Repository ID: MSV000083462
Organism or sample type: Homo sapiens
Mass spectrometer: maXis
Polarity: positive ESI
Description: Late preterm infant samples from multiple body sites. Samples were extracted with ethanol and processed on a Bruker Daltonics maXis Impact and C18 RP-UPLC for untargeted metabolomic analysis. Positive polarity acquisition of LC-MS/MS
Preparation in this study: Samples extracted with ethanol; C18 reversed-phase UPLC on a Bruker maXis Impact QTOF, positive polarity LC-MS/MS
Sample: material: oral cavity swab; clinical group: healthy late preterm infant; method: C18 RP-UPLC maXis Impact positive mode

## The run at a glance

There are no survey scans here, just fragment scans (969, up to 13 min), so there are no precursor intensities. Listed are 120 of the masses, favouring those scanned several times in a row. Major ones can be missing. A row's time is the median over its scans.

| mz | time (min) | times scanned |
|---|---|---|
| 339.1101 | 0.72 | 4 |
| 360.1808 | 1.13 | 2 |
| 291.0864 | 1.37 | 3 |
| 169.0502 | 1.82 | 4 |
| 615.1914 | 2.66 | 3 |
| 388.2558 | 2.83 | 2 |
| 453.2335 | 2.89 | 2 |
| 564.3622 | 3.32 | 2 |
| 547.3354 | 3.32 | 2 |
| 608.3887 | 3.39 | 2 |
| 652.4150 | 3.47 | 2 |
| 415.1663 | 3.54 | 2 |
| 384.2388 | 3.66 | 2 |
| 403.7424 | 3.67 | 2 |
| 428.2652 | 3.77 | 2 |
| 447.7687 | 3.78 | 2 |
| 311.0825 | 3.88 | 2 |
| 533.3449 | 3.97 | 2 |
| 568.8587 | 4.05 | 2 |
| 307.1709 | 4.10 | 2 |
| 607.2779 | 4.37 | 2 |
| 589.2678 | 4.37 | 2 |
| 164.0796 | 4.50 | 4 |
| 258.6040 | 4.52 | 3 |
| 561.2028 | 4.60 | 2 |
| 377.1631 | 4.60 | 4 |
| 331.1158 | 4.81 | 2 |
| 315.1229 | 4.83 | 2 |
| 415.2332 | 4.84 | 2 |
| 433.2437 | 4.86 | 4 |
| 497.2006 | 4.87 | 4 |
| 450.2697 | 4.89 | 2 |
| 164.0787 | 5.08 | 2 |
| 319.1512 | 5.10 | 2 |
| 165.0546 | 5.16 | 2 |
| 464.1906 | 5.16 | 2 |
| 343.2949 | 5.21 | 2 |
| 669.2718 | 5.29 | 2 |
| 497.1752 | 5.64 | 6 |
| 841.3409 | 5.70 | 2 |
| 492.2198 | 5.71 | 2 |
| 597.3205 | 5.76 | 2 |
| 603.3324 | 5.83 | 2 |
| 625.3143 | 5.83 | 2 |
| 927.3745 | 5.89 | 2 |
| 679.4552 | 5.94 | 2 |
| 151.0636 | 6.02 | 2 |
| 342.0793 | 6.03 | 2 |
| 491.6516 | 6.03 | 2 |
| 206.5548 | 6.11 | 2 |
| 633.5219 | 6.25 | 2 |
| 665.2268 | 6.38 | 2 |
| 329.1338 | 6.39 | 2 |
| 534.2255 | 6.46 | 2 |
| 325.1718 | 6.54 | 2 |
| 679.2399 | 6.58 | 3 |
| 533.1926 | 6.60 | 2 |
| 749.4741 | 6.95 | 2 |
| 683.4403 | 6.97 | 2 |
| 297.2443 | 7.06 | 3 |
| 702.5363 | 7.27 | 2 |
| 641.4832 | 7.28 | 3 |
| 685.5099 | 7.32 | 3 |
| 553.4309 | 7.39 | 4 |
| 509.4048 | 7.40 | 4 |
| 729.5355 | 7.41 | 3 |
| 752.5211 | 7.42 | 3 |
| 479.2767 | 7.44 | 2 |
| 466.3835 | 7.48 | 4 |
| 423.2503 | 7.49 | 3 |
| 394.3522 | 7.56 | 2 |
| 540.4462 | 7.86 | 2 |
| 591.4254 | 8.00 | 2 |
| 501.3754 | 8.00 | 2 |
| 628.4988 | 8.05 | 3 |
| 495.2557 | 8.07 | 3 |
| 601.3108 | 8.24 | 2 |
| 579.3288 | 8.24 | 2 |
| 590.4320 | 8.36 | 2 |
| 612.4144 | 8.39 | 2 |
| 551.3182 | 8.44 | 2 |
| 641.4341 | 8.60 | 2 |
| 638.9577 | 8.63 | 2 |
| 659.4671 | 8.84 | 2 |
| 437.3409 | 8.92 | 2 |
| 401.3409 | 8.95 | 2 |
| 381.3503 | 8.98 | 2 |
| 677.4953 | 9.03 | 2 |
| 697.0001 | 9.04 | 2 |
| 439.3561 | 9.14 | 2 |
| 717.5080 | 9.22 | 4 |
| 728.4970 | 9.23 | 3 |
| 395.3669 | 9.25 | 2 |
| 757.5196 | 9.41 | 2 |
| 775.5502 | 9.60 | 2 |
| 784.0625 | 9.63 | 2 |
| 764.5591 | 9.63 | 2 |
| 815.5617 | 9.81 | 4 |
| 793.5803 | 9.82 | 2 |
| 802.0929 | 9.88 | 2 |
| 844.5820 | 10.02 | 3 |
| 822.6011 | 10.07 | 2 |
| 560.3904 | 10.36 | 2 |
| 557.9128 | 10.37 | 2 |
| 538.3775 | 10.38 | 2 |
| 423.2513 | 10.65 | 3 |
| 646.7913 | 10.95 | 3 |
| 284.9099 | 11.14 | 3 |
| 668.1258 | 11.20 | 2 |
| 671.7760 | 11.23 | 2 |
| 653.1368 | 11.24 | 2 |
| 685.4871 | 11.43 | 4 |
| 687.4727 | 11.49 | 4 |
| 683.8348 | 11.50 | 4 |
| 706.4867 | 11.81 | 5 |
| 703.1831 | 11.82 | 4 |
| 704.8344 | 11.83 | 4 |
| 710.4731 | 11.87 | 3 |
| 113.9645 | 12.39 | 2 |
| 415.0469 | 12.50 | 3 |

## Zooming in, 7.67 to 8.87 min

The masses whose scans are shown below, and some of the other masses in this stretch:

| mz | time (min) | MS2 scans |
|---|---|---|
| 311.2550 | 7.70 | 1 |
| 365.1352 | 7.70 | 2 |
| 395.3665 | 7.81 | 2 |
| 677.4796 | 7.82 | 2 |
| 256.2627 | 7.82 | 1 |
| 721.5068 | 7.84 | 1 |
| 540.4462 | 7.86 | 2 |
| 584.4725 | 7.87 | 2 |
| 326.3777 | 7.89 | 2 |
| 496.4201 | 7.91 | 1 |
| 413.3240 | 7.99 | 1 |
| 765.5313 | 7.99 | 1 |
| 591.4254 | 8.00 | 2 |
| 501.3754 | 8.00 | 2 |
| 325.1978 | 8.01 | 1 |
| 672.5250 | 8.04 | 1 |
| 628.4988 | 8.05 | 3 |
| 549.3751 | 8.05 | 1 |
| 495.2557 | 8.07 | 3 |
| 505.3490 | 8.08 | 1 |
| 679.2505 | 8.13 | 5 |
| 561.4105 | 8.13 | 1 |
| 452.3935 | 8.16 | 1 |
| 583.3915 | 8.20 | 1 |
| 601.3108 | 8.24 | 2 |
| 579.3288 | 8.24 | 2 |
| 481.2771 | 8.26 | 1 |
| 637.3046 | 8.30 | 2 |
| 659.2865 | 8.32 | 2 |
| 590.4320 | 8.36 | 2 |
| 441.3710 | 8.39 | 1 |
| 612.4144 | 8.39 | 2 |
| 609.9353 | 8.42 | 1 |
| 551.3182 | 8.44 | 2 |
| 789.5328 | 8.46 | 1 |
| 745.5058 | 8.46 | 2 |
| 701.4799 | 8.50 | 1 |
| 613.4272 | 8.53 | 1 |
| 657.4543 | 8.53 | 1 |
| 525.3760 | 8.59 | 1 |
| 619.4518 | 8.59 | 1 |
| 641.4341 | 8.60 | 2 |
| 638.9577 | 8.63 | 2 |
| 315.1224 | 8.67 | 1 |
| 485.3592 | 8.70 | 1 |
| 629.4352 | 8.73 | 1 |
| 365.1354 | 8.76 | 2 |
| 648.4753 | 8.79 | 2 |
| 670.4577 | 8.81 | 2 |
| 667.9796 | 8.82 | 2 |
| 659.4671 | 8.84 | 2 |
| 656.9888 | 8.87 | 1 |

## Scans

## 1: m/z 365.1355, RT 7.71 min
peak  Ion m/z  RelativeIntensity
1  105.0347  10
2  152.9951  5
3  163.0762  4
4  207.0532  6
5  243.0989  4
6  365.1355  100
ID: Tentatively Di(propylene glycol) dibenzoate, CC(COCC(C)OC(=O)c1ccccc1)OC(=O)c1ccccc1 or a related isomer (C20H22O5, [M+Na]+). This scan alone may not settle the call.
Annotated peaks:
- 105.0347: C7H5O+
- 163.0762: C10H11O2+
- 243.0989: C13H16NaO3+
- 365.1355: C20H22NaO5+ (precursor)
Possible structures for C20H22O5 [M+Na]+ (probability):
- Di(propylene glycol) dibenzoate, CC(COCC(C)OC(=O)c1ccccc1)OC(=O)c1ccccc1 (0.10)
- 3-(3-benzoyloxypropoxy)propyl benzoate, O=C(OCCCOCCCOC(=O)c1ccccc1)c1ccccc1 (0.05)
- 2-(2-benzoyloxypropoxy)propyl benzoate, CC(COC(=O)c1ccccc1)OCC(C)OC(=O)c1ccccc1 (0.04)
- [2-(benzoyloxymethyl)-2-(hydroxymethyl)butyl] benzoate, CCC(CO)(COC(=O)c1ccccc1)COC(=O)c1ccccc1 (0.03)
- not listed (0.78)

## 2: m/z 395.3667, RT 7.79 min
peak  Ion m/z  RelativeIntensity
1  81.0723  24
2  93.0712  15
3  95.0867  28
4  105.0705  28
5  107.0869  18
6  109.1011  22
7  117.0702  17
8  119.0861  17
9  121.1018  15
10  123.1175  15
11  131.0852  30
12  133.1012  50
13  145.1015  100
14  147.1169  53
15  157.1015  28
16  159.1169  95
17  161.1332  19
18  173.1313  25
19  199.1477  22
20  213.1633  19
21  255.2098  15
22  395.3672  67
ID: Best ion formula, uncertain: C29H47+.
Annotated peaks:
- 93.0712: C7H9+
- 95.0867: C7H11+
- 105.0705: C8H9+
- 107.0869: C8H11+
- 109.1011: C8H13+
- 117.0702: C9H9+
- 119.0861: C9H11+
- 121.1018: C9H13+
- 123.1175: C9H15+
- 131.0852: C10H11+
- 133.1012: C10H13+
- 145.1015: C11H13+
- 147.1169: C11H15+
- 157.1015: C12H13+
- 159.1169: C12H15+
- 161.1332: C12H17+
- 173.1313: C13H17+
- 199.1477: C15H19+
- 213.1633: C16H21+
- 255.2098: C19H27+
- 395.3672: C29H47+ (precursor)
Possible structures (probability):
- Ikshusterol, CCC(CCC(C)C1CCC2C3C(O)C=C4CC(O)CCC4(C)C3CCC12C)C(C)C as [M+H-2H2O]+ (0.19)
- Stigmast-4-ene-3,6-diol, CCC(CCC(C)C1CCC2C3CC(O)C4=CC(O)CCC4(C)C3CCC12C)C(C)C as [M+H-2H2O]+ (0.04)
- CCC(CCC(C)C1CCC2C3C=CC4=CC=CCC4(C)C3CCC12C)C(C)C as [M+H]+ (0.04)
- not listed (0.73)

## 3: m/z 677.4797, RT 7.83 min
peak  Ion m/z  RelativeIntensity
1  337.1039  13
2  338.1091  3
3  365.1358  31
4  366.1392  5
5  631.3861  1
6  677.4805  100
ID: Best ion formula, uncertain: C34H70NaO11+. This ion alone may not settle the call.

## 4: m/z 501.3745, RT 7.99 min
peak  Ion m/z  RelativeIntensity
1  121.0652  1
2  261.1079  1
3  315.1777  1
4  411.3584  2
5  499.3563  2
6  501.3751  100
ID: Best ion formula, uncertain: C26H54NaO7+. This ion alone may not settle the call.

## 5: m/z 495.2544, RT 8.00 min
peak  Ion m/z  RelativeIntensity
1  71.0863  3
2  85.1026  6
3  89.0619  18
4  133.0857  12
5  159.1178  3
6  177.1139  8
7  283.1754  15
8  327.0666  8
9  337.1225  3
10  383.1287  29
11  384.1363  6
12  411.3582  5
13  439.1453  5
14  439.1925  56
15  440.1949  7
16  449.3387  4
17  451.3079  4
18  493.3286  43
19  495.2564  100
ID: Mass differences fit C4H8 to 439.1925. By mass alone: 89.0619 C4H9O2+, 85.1026 C6H13+, 71.0863 C5H11+. Often a marker: 89.0619 (polyethylene glycol unit); isomers are possible.

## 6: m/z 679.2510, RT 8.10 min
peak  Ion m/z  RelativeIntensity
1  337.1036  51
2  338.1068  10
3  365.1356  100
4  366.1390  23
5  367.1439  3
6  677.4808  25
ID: Candidate ion formulas, none certain: C40H39O10+ 0.09; C29H43O18+ 0.08.

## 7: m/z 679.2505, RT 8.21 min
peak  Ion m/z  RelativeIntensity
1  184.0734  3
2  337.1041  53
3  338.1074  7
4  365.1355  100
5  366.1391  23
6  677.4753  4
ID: Candidate ion formulas, none certain: C29H43O18+ 0.11.

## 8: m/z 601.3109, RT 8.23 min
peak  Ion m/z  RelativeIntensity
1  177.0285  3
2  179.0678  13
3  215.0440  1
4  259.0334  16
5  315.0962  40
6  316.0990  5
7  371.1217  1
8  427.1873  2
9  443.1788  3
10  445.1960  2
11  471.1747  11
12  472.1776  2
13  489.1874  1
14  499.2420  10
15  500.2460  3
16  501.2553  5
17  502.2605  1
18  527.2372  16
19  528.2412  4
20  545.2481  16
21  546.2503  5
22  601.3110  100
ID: C28H51NaO10P+; most likely C28H51O10P as [M+Na]+. No structure assigned.
Annotated peaks:
- 177.0285: C4H11NaO4P+
- 179.0678: C8H12NaO3+
- 427.1873: C19H33NaO7P+
- 443.1788: C19H33NaO8P+
- 471.1747: C20H33NaO9P+
- 501.2553: C23H43NaO8P+
- 527.2372: C24H41NaO9P+
- 545.2481: C24H43NaO10P+
- 601.3110: C28H51NaO10P+ (precursor)

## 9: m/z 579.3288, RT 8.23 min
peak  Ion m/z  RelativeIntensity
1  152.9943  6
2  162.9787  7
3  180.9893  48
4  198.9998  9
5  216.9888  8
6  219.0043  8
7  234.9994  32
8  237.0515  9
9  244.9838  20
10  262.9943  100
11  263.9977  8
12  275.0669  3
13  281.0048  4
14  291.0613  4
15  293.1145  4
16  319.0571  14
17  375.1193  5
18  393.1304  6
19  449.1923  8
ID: Appears at about the same time as scan 8, and together they fit one molecule, C28H51O10P, as [M+Na]+ there and [M+H]+ here. So this ion is probably C28H52O10P+.
Annotated peaks:
- 152.9943: C3H6O5P+
- 162.9787: C4H4O5P+
- 180.9893: C4H6O6P+
- 198.9998: C4H8O7P+
- 216.9888: C7H6O6P+
- 219.0043: C7H8O6P+
- 234.9994: C7H8O7P+
- 237.0515: C8H14O6P+
- 244.9838: C8H6O7P+
- 262.9943: C8H8O8P+
- 393.1304: C16H26O9P+
- 449.1923: C20H34O9P+

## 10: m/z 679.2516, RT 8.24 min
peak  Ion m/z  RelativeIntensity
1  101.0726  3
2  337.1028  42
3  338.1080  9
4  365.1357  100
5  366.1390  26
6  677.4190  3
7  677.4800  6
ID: Candidate ion formulas, none certain: C29H43O18+ 0.09.

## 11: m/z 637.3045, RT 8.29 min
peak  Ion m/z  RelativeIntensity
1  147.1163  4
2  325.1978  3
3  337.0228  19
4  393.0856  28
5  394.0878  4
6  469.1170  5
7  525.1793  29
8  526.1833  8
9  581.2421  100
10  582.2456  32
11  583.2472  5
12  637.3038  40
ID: Best ion formula, uncertain: C33H51O8P2+.
Annotated peaks:
- 147.1163: C11H15+
- 393.0856: C15H23O8P2+
- 469.1170: C21H27O8P2+
- 525.1793: C25H35O8P2+
- 581.2421: C29H43O8P2+
- 637.3038: C33H51O8P2+ (precursor)
Possible structures for C33H50O8P2 [M+H]+ (probability):
- CC(C)(C)c1ccc(OP2(=O)OCC3(CO2)COP(=O)(Oc2ccc(C(C)(C)C)cc2C(C)(C)C)OC3)c(C(C)(C)C)c1 (0.47)
- not listed (0.53)

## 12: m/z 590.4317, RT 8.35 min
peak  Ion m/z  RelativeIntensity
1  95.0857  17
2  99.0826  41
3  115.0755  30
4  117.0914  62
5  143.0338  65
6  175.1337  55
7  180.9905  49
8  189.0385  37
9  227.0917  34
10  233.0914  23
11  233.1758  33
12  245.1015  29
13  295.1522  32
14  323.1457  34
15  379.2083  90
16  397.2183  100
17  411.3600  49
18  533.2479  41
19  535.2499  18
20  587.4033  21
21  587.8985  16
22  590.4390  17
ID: By mass alone: 99.0826 C6H11O+.

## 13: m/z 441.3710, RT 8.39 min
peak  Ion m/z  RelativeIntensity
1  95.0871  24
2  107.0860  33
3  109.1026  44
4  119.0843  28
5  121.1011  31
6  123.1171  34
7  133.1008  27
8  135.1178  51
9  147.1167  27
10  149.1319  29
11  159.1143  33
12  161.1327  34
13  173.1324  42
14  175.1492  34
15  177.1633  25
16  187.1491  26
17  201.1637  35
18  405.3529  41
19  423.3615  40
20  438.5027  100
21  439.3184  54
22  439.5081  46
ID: Ion formula C30H49O2+; adduct and structure open.
Annotated peaks:
- 95.0871: C7H11+
- 107.0860: C8H11+
- 109.1026: C8H13+
- 119.0843: C9H11+
- 121.1011: C9H13+
- 123.1171: C9H15+
- 133.1008: C10H13+
- 135.1178: C10H15+
- 147.1167: C11H15+
- 149.1319: C11H17+
- 161.1327: C12H17+
- 173.1324: C13H17+
- 175.1492: C13H19+
- 177.1633: C13H21+
- 187.1491: C14H19+
- 201.1637: C15H21+
- 405.3529: C30H45+
- 423.3615: C30H47O+

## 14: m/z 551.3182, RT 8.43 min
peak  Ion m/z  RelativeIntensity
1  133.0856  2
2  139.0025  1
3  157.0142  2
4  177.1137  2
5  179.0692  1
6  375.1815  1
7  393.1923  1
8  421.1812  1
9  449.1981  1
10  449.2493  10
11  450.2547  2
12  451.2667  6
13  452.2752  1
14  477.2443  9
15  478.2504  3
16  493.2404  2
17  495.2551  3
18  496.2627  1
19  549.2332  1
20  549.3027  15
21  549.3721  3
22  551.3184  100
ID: Best ion formula, uncertain: C28H48NaO9+. This ion alone may not settle the call.
Annotated peaks:
- 133.0856: C6H13O3+
- 157.0142: C6H5O5+
- 177.1137: C8H17O4+
- 375.1815: C19H28NaO6+
- 393.1923: C19H30NaO7+
- 421.1812: C20H30NaO8+
- 449.2493: C23H38NaO7+
- 477.2443: C24H38NaO8+
- 493.2404: C24H38NaO9+
- 495.2551: C24H40NaO9+
- 551.3184: C28H48NaO9+ (precursor)

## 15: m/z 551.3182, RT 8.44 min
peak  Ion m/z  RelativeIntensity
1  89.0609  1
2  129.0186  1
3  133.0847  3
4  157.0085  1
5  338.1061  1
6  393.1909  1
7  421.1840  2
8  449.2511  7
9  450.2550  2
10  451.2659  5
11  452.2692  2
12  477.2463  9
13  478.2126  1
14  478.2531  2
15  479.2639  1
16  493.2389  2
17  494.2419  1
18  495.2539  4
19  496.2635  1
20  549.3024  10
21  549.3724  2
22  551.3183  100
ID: Best ion formula, uncertain: C28H48NaO9+. This ion alone may not settle the call.
Annotated peaks:
- 89.0609: C4H9O2+
- 129.0186: C5H5O4+
- 133.0847: C6H13O3+
- 393.1909: C19H30NaO7+
- 421.1840: C20H30NaO8+
- 477.2463: C24H38NaO8+
- 493.2389: C24H38NaO9+
- 495.2539: C24H40NaO9+
- 551.3183: C28H48NaO9+ (precursor)

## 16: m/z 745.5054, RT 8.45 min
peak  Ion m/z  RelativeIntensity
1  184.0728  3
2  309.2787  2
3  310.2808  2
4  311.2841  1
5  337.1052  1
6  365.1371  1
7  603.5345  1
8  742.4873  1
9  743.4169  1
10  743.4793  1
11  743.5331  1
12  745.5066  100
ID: Candidate ion formulas, none certain: C38H75NaO10P+ 0.22.

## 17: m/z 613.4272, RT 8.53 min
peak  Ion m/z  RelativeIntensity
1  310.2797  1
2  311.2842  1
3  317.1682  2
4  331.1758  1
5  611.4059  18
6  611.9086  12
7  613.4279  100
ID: Best ion formula, uncertain: C32H62NaO9+. This ion alone may not settle the call.

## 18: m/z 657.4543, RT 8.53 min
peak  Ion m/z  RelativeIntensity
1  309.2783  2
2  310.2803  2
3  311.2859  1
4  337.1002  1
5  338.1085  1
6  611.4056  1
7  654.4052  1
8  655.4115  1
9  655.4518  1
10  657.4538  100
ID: Ion formula C34H66NaO10+; adduct and structure open. This scan alone may not settle the call.

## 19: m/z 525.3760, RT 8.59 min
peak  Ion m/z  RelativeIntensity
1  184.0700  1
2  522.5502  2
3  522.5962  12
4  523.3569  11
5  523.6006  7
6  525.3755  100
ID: C28H54NaO7+; most likely C28H54O7 as [M+Na]+. No structure assigned.

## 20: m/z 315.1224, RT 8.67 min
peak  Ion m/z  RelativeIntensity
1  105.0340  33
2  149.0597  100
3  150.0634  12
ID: [M+H]+ of C18H18O5, probably Diethylene glycol dibenzoate, O=C(OCCOCCOC(=O)c1ccccc1)c1ccccc1. This scan alone may not settle the call.
Annotated peaks:
- 105.0340: C7H5O+ benzoyl
- 149.0597: C9H9O2+ (*CCOC(=O)c1ccccc1)
Possible structures for C18H18O5 [M+H]+ (probability):
- Diethylene glycol dibenzoate, O=C(OCCOCCOC(=O)c1ccccc1)c1ccccc1 (0.82)
- not listed (0.18)

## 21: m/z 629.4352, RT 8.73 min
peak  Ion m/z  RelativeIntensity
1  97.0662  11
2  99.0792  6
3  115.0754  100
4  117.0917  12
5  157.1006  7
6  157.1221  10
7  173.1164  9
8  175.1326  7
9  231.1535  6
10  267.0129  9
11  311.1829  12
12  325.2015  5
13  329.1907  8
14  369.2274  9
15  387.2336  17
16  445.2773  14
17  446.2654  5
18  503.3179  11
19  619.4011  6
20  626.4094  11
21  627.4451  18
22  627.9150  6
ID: Best ion formula, uncertain: C36H62NaO7+. This scan alone may not settle the call.
Annotated peaks:
- 97.0662: C6H9O+
- 99.0792: C6H11O+
- 115.0754: C6H11O2+
- 117.0917: C6H13O2+
- 157.1221: C9H17O2+
- 173.1164: C9H17O3+
- 175.1326: C9H19O3+
- 387.2336: C18H36NaO7+

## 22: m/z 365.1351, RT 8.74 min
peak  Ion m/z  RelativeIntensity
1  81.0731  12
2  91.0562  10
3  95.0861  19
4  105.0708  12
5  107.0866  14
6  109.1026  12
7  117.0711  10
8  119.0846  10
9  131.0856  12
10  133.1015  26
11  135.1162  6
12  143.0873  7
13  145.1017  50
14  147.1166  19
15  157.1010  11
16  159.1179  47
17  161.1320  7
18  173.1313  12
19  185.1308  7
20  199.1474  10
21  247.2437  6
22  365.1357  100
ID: Best ion formula, uncertain: C22H21O5+.
Annotated peaks:
- 91.0562: C7H7+
- 95.0861: C7H11+
- 105.0708: C8H9+
- 107.0866: C8H11+
- 109.1026: C8H13+
- 117.0711: C9H9+
- 119.0846: C9H11+
- 131.0856: C10H11+
- 133.1015: C10H13+
- 135.1162: C10H15+
- 143.0873: C11H11+
- 145.1017: C11H13+
- 147.1166: C11H15+
- 157.1010: C12H13+
- 159.1179: C12H15+

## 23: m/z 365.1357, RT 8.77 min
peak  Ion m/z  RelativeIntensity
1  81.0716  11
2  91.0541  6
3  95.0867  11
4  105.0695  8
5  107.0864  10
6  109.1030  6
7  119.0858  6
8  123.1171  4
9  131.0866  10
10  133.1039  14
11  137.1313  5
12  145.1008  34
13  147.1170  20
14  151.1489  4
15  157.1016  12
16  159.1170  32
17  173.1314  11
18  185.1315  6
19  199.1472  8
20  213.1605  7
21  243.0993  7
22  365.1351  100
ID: By mass alone: 109.1030 C8H13+, 95.0867 C7H11+, 81.0716 C6H9+. Candidate ion formulas, none certain: C17H21N2O7+ 0.25.

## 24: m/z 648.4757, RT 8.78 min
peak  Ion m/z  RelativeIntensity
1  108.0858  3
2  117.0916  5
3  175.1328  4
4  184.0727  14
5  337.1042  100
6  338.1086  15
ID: Candidate ion formulas, none certain: C38H67NO5P+ 0.11.

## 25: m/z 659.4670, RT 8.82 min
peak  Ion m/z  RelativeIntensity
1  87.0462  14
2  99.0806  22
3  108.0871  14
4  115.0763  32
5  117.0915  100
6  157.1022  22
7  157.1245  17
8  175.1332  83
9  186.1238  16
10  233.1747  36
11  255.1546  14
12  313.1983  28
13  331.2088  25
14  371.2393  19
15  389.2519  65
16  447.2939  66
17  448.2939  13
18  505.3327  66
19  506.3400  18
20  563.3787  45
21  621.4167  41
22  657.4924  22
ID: By mass alone: 87.0462 C4H7O2+. Candidate ion formulas, none certain: C43H63O5+ 0.15.

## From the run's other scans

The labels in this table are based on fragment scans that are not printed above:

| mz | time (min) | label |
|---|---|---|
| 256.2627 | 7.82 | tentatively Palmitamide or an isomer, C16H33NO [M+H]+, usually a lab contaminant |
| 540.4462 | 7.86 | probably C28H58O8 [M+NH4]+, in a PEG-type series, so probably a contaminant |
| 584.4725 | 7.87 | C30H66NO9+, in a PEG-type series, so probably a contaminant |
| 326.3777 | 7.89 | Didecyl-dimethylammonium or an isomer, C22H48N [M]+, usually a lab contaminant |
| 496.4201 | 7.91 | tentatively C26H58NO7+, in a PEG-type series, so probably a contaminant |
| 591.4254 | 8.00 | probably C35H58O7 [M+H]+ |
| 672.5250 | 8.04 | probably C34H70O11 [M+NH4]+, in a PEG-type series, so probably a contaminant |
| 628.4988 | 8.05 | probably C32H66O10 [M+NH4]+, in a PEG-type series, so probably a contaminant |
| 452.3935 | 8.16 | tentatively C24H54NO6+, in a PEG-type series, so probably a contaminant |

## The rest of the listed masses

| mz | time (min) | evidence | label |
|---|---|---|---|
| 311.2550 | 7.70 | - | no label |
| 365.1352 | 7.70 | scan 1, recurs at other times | tentatively Di(propylene glycol) dibenzoate or an isomer, C20H22O5 [M+Na]+, usually a lab contaminant (perhaps background, or a peak's tail) |
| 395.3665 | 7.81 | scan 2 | tentatively C29H47+ |
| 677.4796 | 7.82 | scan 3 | tentatively C34H70NaO11+ |
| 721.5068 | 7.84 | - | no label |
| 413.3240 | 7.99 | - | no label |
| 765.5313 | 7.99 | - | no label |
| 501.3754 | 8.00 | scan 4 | tentatively C26H54NaO7+ |
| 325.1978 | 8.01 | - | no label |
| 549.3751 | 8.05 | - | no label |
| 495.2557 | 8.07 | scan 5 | no label |
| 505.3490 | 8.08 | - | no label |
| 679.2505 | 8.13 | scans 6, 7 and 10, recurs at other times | no label (perhaps background, or a peak's tail) |
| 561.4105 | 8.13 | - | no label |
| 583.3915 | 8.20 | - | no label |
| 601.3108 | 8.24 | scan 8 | probably C28H51O10P [M+Na]+ |
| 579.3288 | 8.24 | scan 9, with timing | probably [M+H]+ of the molecule that gives 601.3108 (C28H51O10P) |
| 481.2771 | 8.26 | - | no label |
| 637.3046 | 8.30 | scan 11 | tentatively C33H51O8P2+ |
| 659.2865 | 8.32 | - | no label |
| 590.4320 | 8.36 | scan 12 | no label |
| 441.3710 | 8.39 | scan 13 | C30H49O2+ |
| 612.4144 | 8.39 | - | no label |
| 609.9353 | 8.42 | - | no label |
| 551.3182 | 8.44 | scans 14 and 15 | tentatively C28H48NaO9+ |
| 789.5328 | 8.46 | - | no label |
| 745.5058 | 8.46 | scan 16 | no label |
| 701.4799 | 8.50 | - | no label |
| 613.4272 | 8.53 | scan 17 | tentatively C32H62NaO9+ |
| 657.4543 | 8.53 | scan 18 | probably C34H66NaO10+ |
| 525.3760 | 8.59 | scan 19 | probably C28H54O7 [M+Na]+ |
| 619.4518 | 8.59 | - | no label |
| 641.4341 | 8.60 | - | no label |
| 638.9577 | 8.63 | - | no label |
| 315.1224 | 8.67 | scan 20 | likely Diethylene glycol dibenzoate, C18H18O5 [M+H]+, usually a lab contaminant |
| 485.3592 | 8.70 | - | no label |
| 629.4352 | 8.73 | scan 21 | tentatively C36H62NaO7+ |
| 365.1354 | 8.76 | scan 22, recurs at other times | tentatively C22H21O5+ (perhaps background, or a peak's tail) |
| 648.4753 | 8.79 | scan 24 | no label |
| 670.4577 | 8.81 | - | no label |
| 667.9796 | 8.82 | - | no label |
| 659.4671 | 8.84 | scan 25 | no label |
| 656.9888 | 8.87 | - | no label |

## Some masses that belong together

- At 8.24 min, 2 masses probably come from one molecule, C28H51O10P: 601.3108 [M+Na]+ and 579.3288 [M+H]+.